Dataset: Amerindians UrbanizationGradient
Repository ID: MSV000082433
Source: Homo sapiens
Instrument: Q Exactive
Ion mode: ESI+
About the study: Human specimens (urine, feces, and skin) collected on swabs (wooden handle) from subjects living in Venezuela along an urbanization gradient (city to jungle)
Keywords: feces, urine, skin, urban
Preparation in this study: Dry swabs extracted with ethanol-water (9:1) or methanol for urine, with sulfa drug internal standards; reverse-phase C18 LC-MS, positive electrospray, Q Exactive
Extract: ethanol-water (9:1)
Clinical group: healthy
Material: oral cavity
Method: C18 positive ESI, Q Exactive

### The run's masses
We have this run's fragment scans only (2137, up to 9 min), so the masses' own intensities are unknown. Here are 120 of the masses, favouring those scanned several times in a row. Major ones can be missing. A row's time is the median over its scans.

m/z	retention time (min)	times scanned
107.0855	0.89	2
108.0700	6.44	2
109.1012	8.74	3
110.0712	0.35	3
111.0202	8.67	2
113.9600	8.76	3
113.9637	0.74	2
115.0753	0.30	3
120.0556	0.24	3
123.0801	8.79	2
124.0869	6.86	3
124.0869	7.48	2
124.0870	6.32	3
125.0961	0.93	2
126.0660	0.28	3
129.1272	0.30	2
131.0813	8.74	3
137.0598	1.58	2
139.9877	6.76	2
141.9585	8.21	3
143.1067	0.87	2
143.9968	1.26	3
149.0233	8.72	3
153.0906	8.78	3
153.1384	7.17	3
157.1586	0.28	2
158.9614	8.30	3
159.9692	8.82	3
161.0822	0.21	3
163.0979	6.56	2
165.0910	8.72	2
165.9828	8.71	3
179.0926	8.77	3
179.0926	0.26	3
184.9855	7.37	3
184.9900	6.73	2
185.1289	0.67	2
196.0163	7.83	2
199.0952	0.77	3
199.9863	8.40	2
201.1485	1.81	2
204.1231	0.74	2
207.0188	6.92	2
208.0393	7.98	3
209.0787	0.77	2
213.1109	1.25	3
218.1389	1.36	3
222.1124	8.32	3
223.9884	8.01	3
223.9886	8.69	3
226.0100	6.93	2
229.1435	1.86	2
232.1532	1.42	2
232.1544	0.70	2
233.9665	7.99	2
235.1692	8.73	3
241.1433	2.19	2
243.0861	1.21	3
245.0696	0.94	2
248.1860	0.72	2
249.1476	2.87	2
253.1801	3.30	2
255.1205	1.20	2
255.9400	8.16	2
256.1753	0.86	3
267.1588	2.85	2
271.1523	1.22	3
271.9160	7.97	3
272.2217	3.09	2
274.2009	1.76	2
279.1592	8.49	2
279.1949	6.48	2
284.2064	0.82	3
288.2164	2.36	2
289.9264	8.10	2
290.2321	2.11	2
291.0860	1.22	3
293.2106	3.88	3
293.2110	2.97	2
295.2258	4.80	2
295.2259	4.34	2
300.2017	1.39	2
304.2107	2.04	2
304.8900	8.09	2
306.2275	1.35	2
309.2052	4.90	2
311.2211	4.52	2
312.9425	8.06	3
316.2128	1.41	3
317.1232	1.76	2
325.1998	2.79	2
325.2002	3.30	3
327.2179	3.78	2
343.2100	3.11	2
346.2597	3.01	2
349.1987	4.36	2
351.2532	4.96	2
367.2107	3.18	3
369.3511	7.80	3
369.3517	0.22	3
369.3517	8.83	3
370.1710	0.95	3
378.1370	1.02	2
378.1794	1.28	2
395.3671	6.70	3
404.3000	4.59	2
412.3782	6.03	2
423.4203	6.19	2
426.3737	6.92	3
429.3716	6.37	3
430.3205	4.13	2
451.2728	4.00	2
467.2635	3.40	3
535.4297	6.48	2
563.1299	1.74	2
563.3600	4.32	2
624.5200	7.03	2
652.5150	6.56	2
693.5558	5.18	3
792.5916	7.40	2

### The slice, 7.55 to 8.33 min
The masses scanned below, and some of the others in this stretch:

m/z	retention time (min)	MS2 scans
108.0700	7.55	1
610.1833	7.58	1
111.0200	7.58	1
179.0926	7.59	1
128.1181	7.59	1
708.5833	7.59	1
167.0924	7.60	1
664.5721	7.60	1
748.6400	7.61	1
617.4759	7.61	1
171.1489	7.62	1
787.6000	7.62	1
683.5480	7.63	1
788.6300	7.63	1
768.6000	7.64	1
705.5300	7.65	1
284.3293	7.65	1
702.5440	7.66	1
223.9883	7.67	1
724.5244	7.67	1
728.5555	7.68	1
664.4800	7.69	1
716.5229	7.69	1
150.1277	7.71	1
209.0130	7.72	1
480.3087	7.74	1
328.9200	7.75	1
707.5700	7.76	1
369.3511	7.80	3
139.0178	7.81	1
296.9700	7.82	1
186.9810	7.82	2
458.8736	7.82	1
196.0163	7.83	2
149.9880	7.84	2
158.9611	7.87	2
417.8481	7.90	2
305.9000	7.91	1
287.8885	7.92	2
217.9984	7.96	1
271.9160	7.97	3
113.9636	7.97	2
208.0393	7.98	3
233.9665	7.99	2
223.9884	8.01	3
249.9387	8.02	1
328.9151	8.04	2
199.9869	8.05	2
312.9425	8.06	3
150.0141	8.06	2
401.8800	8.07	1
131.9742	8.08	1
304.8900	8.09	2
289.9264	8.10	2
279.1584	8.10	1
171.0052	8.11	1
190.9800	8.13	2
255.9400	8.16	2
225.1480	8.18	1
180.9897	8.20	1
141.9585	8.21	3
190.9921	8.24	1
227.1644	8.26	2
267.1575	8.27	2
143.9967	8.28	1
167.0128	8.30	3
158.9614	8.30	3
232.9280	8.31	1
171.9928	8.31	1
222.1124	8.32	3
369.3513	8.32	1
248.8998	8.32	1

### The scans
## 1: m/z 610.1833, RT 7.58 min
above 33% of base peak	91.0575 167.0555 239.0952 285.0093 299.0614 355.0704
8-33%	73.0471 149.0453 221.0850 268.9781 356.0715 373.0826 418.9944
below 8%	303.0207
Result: Likely siloxane background ion. Estimated probability 0.95.

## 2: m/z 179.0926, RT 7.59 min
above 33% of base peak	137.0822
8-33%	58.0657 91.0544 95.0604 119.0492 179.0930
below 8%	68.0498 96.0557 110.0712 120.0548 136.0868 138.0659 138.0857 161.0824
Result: The ion is C8H11N4O+. Estimated probability 0.99.
Peaks: m/z 58.0657 C3H8N+; m/z 95.0604 C5H7N2+; m/z 96.0557 C4H6N3+; m/z 137.0822 C6H9N4+; m/z 179.0930 C8H11N4O+ (precursor)

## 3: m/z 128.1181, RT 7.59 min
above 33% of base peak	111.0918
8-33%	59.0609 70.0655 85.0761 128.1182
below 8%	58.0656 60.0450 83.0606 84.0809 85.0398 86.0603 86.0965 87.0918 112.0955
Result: The ion is C6H14N3+. Estimated probability 1.00.
Candidates for C6H13N3 [M+H]+, with the chance of each: 2-(2-methyl-4,5-dihydroimidazol-1-yl)ethanamine, CC1=NCCN1CCN (0.10); other (0.90)
Peaks: m/z 58.0656 C3H8N+; m/z 59.0609 C2H7N2+; m/z 70.0655 C4H8N+; m/z 85.0761 C4H9N2+; m/z 86.0965 C5H12N+; m/z 111.0918 C6H11N2+; m/z 128.1182 C6H14N3+ (precursor)

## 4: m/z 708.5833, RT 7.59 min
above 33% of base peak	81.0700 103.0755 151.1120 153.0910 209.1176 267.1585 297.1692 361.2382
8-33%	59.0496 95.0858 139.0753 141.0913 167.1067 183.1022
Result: Low-mass fragments fit 151.1120 C10H15O+, 141.0913 C8H13O2+, 95.0858 C7H11+, 81.0700 C6H9+, 59.0496 C3H7O+.

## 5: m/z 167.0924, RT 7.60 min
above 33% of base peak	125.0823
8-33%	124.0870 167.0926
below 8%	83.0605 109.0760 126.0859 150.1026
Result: Ion C7H11N4O+, likely [M+H]+ of C7H10N4O; structure open. Estimated probability 0.95. Likely class: Organonitrogen compounds.
Candidates for C7H10N4O [M+H]+, with the chance of each: CC(=O)Nc1nc(C)nc(C)n1 (in silico) (0.06); CC(=O)Nc1nnc(C)c(C)n1 (in silico) (0.05); N-[6-(methylamino)pyrimidin-4-yl]acetamide, CNc1cc(NC(C)=O)ncn1 (0.04); other (0.85)
Peaks: m/z 83.0605 C4H7N2+; m/z 124.0870 C6H10N3+; m/z 125.0823 C5H9N4+; m/z 167.0926 C7H11N4O+ (precursor)

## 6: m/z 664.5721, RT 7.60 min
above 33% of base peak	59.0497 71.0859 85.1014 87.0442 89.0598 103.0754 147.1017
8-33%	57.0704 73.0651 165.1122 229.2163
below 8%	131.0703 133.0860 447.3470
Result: Candidate ion formulas, none certain: C37H78NO8+, score 0.41. Low-mass fragments fit 89.0598 C4H9O2+, 87.0442 C4H7O2+, 85.1014 C6H13+, 73.0651 C4H9O+, 71.0859 C5H11+, 59.0497 C3H7O+, 57.0704 C4H9+.

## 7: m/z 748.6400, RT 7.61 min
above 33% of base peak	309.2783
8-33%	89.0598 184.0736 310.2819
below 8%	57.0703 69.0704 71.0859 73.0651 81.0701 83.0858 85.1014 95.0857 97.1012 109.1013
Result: Low-mass fragments fit 89.0598 C4H9O2+, 85.1014 C6H13+, 81.0701 C6H9+, 71.0859 C5H11+, 57.0703 C4H9+.

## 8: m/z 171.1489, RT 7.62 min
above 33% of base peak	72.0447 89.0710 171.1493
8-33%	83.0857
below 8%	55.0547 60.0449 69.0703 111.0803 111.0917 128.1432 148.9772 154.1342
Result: Ion C9H19N2O+, likely [M+H]+ of C9H18N2O; structure open. Estimated probability 0.90.
Candidates for C9H18N2O [M+H]+, with the chance of each: 3-Cyclohexyl-1,1-dimethylurea, CN(C)C(=O)NC1CCCCC1 (0.28); other (0.72)
Peaks: m/z 72.0447 C3H6NO+; m/z 83.0857 C6H11+; m/z 89.0710 C3H9N2O+; m/z 171.1493 C9H19N2O+ (precursor)

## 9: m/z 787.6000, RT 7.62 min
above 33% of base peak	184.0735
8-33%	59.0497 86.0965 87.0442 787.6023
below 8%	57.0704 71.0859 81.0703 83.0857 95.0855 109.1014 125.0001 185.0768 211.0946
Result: Best ion formula, uncertain: C44H85NO8P+. Estimated probability 0.87. Likely class: Glycerophospholipids. The selected precursor is its M+1 isotope peak.

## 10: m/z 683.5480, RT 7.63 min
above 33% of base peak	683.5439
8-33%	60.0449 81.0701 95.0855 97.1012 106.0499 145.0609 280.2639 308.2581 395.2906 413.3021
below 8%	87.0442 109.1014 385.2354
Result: Candidate ion formulas, none certain: C39H76N2O5P+, score 0.17. Low-mass fragments fit 145.0609 C5H9N2O3+, 109.1014 C8H13+, 106.0499 C3H8NO3+, 97.1012 C7H13+, 95.0855 C7H11+, 87.0442 C4H7O2+, 81.0701 C6H9+, 60.0449 C2H6NO+.

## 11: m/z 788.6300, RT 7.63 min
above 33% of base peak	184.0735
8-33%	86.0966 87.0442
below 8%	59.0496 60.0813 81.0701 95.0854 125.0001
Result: Low-mass fragments fit 87.0442 C4H7O2+, 86.0966 C5H12N+.

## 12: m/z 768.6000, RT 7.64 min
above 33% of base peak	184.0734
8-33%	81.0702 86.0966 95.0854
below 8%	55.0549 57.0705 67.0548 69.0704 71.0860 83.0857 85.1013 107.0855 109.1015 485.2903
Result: Low-mass fragments fit 109.1015 C8H13+, 107.0855 C8H11+, 95.0854 C7H11+, 86.0966 C5H12N+, 81.0702 C6H9+, 71.0860 C5H11+, 69.0704 C5H9+, 57.0705 C4H9+.

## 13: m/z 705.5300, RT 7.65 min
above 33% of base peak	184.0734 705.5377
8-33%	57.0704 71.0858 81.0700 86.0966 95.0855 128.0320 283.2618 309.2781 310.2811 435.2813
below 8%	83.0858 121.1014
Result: Low-mass fragments fit 95.0855 C7H11+, 86.0966 C5H12N+, 83.0858 C6H11+, 81.0700 C6H9+, 71.0858 C5H11+, 57.0704 C4H9+.

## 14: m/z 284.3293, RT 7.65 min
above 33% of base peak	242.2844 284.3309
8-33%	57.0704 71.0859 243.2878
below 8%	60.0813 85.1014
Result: The ion is C19H42N+. Estimated probability 1.00. Likely class: Organonitrogen compounds.
Peaks: m/z 57.0704 C4H9+; m/z 60.0813 C3H10N+; m/z 71.0859 C5H11+; m/z 85.1014 C6H13+; m/z 242.2844 C16H36N+; m/z 284.3309 C19H42N+ (precursor)

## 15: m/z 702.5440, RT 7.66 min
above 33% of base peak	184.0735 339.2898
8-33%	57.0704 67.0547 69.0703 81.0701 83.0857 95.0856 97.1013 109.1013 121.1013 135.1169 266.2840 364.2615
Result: The ion is C39H77NO7P+. Estimated probability 1.00.
Peaks: m/z 57.0704 C4H9+; m/z 67.0547 C5H7+; m/z 69.0703 C5H9+; m/z 81.0701 C6H9+; m/z 83.0857 C6H11+; m/z 95.0856 C7H11+; m/z 97.1013 C7H13+; m/z 109.1013 C8H13+; m/z 184.0735 C5H15NO4P+; m/z 266.2840 C18H36N+; m/z 339.2898 C21H39O3+; m/z 364.2615 C18H39NO4P+

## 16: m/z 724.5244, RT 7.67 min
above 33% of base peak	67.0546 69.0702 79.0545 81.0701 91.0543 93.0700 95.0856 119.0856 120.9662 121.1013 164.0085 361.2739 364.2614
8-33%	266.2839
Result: Best ion formula, uncertain: C41H75NO7P+. Estimated probability 0.87. Likely class: Glycerophospholipids. A better scan would help confirm this.
Peaks: m/z 67.0546 C5H7+; m/z 69.0702 C5H9+; m/z 79.0545 C6H7+; m/z 81.0701 C6H9+; m/z 91.0543 C7H7+; m/z 93.0700 C7H9+; m/z 95.0856 C7H11+; m/z 119.0856 C9H11+; m/z 266.2839 C18H36N+; m/z 361.2739 C23H37O3+; m/z 364.2614 C18H39NO4P+

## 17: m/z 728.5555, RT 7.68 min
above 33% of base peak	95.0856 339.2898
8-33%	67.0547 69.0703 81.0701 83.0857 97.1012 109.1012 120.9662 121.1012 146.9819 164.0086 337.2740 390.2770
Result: The ion is C41H79NO7P+. Estimated probability 1.00. Likely class: Glycerophospholipids.
Peaks: m/z 67.0547 C5H7+; m/z 69.0703 C5H9+; m/z 81.0701 C6H9+; m/z 83.0857 C6H11+; m/z 95.0856 C7H11+; m/z 97.1012 C7H13+; m/z 109.1012 C8H13+; m/z 337.2740 C21H37O3+; m/z 339.2898 C21H39O3+; m/z 390.2770 C20H41NO4P+

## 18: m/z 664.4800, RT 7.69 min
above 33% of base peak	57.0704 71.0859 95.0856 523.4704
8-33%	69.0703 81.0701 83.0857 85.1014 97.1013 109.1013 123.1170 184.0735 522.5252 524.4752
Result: Candidate ion formulas, none certain: C38H66NO8+, score 0.58; C35H70NO8S+, score 0.39. The first would be C38H65NO8 as [M+H]+. Under C38H66NO8+: fragments: 523.4704 C33H63O4+, 123.1170 C9H15+, 109.1013 C8H13+, 97.1013 C7H13+, 95.0856 C7H11+, 85.1014 C6H13+, 83.0857 C6H11+, 81.0701 C6H9+, 71.0859 C5H11+, 69.0703 C5H9+, 57.0704 C4H9+.

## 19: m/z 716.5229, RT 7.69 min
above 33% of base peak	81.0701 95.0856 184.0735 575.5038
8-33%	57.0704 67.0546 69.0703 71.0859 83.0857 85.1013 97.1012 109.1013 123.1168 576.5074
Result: The ion is C39H75NO8P+. Estimated probability 1.00. Likely class: Glycerophospholipids.
Peaks: m/z 57.0704 C4H9+; m/z 67.0546 C5H7+; m/z 69.0703 C5H9+; m/z 71.0859 C5H11+; m/z 81.0701 C6H9+; m/z 83.0857 C6H11+; m/z 85.1013 C6H13+; m/z 95.0856 C7H11+; m/z 97.1012 C7H13+; m/z 109.1013 C8H13+; m/z 123.1168 C9H15+; m/z 184.0735 C5H15NO4P+; m/z 575.5038 C37H67O4+

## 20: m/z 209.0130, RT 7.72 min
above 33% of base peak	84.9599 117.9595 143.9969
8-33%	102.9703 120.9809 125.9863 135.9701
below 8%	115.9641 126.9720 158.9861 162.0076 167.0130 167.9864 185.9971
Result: Likely inorganic or metal-containing ion. Estimated probability 0.80.

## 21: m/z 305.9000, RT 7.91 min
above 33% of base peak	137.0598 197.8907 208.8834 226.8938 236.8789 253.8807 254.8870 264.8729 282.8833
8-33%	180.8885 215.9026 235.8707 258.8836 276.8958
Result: Likely inorganic or metal-containing ion. Estimated probability 0.80.

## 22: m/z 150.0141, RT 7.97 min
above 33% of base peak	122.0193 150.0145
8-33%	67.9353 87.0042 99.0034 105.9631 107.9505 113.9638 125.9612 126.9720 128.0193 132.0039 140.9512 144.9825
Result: Losses from the precursor: H2O to 132.0039, CO to 122.0193.

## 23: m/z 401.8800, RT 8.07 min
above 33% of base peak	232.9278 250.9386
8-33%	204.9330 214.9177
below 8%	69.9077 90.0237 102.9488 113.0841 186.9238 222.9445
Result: Likely inorganic or metal-containing ion. Estimated probability 0.80.

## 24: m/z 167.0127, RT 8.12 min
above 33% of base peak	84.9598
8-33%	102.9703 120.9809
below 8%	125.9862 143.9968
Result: Likely inorganic or metal-containing ion. Estimated probability 0.80.

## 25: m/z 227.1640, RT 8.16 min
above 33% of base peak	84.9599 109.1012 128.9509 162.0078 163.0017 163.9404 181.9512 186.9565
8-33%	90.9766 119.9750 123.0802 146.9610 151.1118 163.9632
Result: Best ion formula, uncertain: C13H23O3+. Much of the strong signal is not assigned to this ion.

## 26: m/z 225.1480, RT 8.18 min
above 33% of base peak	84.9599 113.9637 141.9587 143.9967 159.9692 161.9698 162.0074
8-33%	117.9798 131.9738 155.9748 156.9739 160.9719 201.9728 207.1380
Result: Best ion formula, uncertain: C13H21O3+. A better scan would help confirm this. Much of the strong signal is not assigned to this ion.

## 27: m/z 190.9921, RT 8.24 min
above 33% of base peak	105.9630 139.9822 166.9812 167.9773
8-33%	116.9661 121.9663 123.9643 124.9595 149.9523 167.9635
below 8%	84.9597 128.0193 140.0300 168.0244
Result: Likely inorganic or metal-containing ion. Estimated probability 0.80.

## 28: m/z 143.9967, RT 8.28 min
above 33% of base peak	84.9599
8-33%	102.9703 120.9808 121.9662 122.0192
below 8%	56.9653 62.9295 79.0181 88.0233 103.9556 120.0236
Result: Likely inorganic or metal-containing ion. Estimated probability 0.80.

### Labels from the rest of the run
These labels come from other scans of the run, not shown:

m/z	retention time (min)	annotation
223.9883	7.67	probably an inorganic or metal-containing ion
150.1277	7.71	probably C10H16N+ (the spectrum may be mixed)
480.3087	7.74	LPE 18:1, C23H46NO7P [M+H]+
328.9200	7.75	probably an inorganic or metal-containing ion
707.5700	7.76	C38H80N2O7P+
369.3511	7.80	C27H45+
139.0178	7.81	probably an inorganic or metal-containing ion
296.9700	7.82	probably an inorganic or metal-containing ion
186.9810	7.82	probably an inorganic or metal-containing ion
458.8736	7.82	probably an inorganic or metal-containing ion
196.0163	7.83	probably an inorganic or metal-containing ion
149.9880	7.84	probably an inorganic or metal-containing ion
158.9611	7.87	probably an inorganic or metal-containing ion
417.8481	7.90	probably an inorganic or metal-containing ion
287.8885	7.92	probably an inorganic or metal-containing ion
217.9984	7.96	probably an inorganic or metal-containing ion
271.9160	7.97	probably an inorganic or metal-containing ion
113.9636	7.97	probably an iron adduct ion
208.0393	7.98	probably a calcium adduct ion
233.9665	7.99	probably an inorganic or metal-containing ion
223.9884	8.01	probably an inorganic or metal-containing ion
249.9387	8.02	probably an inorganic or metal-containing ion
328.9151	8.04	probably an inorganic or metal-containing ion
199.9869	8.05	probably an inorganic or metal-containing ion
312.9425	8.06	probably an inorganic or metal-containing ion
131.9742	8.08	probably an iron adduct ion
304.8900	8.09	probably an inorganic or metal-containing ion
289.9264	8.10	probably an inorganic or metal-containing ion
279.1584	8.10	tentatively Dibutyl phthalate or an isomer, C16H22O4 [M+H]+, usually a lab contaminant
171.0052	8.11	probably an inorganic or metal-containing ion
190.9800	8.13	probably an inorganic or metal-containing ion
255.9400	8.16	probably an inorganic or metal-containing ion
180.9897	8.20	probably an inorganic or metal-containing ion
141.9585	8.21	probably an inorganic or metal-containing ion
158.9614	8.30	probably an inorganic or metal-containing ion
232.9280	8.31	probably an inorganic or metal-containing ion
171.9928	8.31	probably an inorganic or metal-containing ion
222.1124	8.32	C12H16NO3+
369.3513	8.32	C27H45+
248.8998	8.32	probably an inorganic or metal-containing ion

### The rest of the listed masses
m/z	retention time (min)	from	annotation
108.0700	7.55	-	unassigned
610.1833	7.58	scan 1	probably a siloxane background ion
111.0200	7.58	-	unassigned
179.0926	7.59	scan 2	C8H11N4O+
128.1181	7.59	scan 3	C6H14N3+
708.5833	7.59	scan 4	unassigned
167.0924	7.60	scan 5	probably C7H10N4O [M+H]+
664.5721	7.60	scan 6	unassigned
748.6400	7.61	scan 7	unassigned
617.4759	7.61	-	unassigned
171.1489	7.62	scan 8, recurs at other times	probably C9H18N2O [M+H]+ (perhaps background, or a peak's tail)
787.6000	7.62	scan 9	perhaps an isotope peak of C44H85NO8P+
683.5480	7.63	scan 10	unassigned
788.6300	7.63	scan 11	unassigned
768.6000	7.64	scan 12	unassigned
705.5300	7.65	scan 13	unassigned
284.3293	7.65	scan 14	C19H42N+
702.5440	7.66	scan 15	C39H77NO7P+
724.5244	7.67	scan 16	tentatively C41H75NO7P+
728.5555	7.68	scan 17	C41H79NO7P+
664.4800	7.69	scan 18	unassigned
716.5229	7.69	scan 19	C39H75NO8P+
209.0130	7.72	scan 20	probably an inorganic or metal-containing ion
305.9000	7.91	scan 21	probably an inorganic or metal-containing ion
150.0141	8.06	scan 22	unassigned
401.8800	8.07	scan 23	probably an inorganic or metal-containing ion
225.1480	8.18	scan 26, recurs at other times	tentatively C13H21O3+ (the spectrum may be mixed) (perhaps background, or a peak's tail)
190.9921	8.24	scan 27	probably an inorganic or metal-containing ion
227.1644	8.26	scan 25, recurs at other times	tentatively C13H23O3+ (the spectrum may be mixed) (perhaps background, or a peak's tail)
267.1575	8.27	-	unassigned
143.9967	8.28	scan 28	probably an inorganic or metal-containing ion
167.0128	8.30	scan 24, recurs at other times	probably an inorganic or metal-containing ion (perhaps background, or a peak's tail)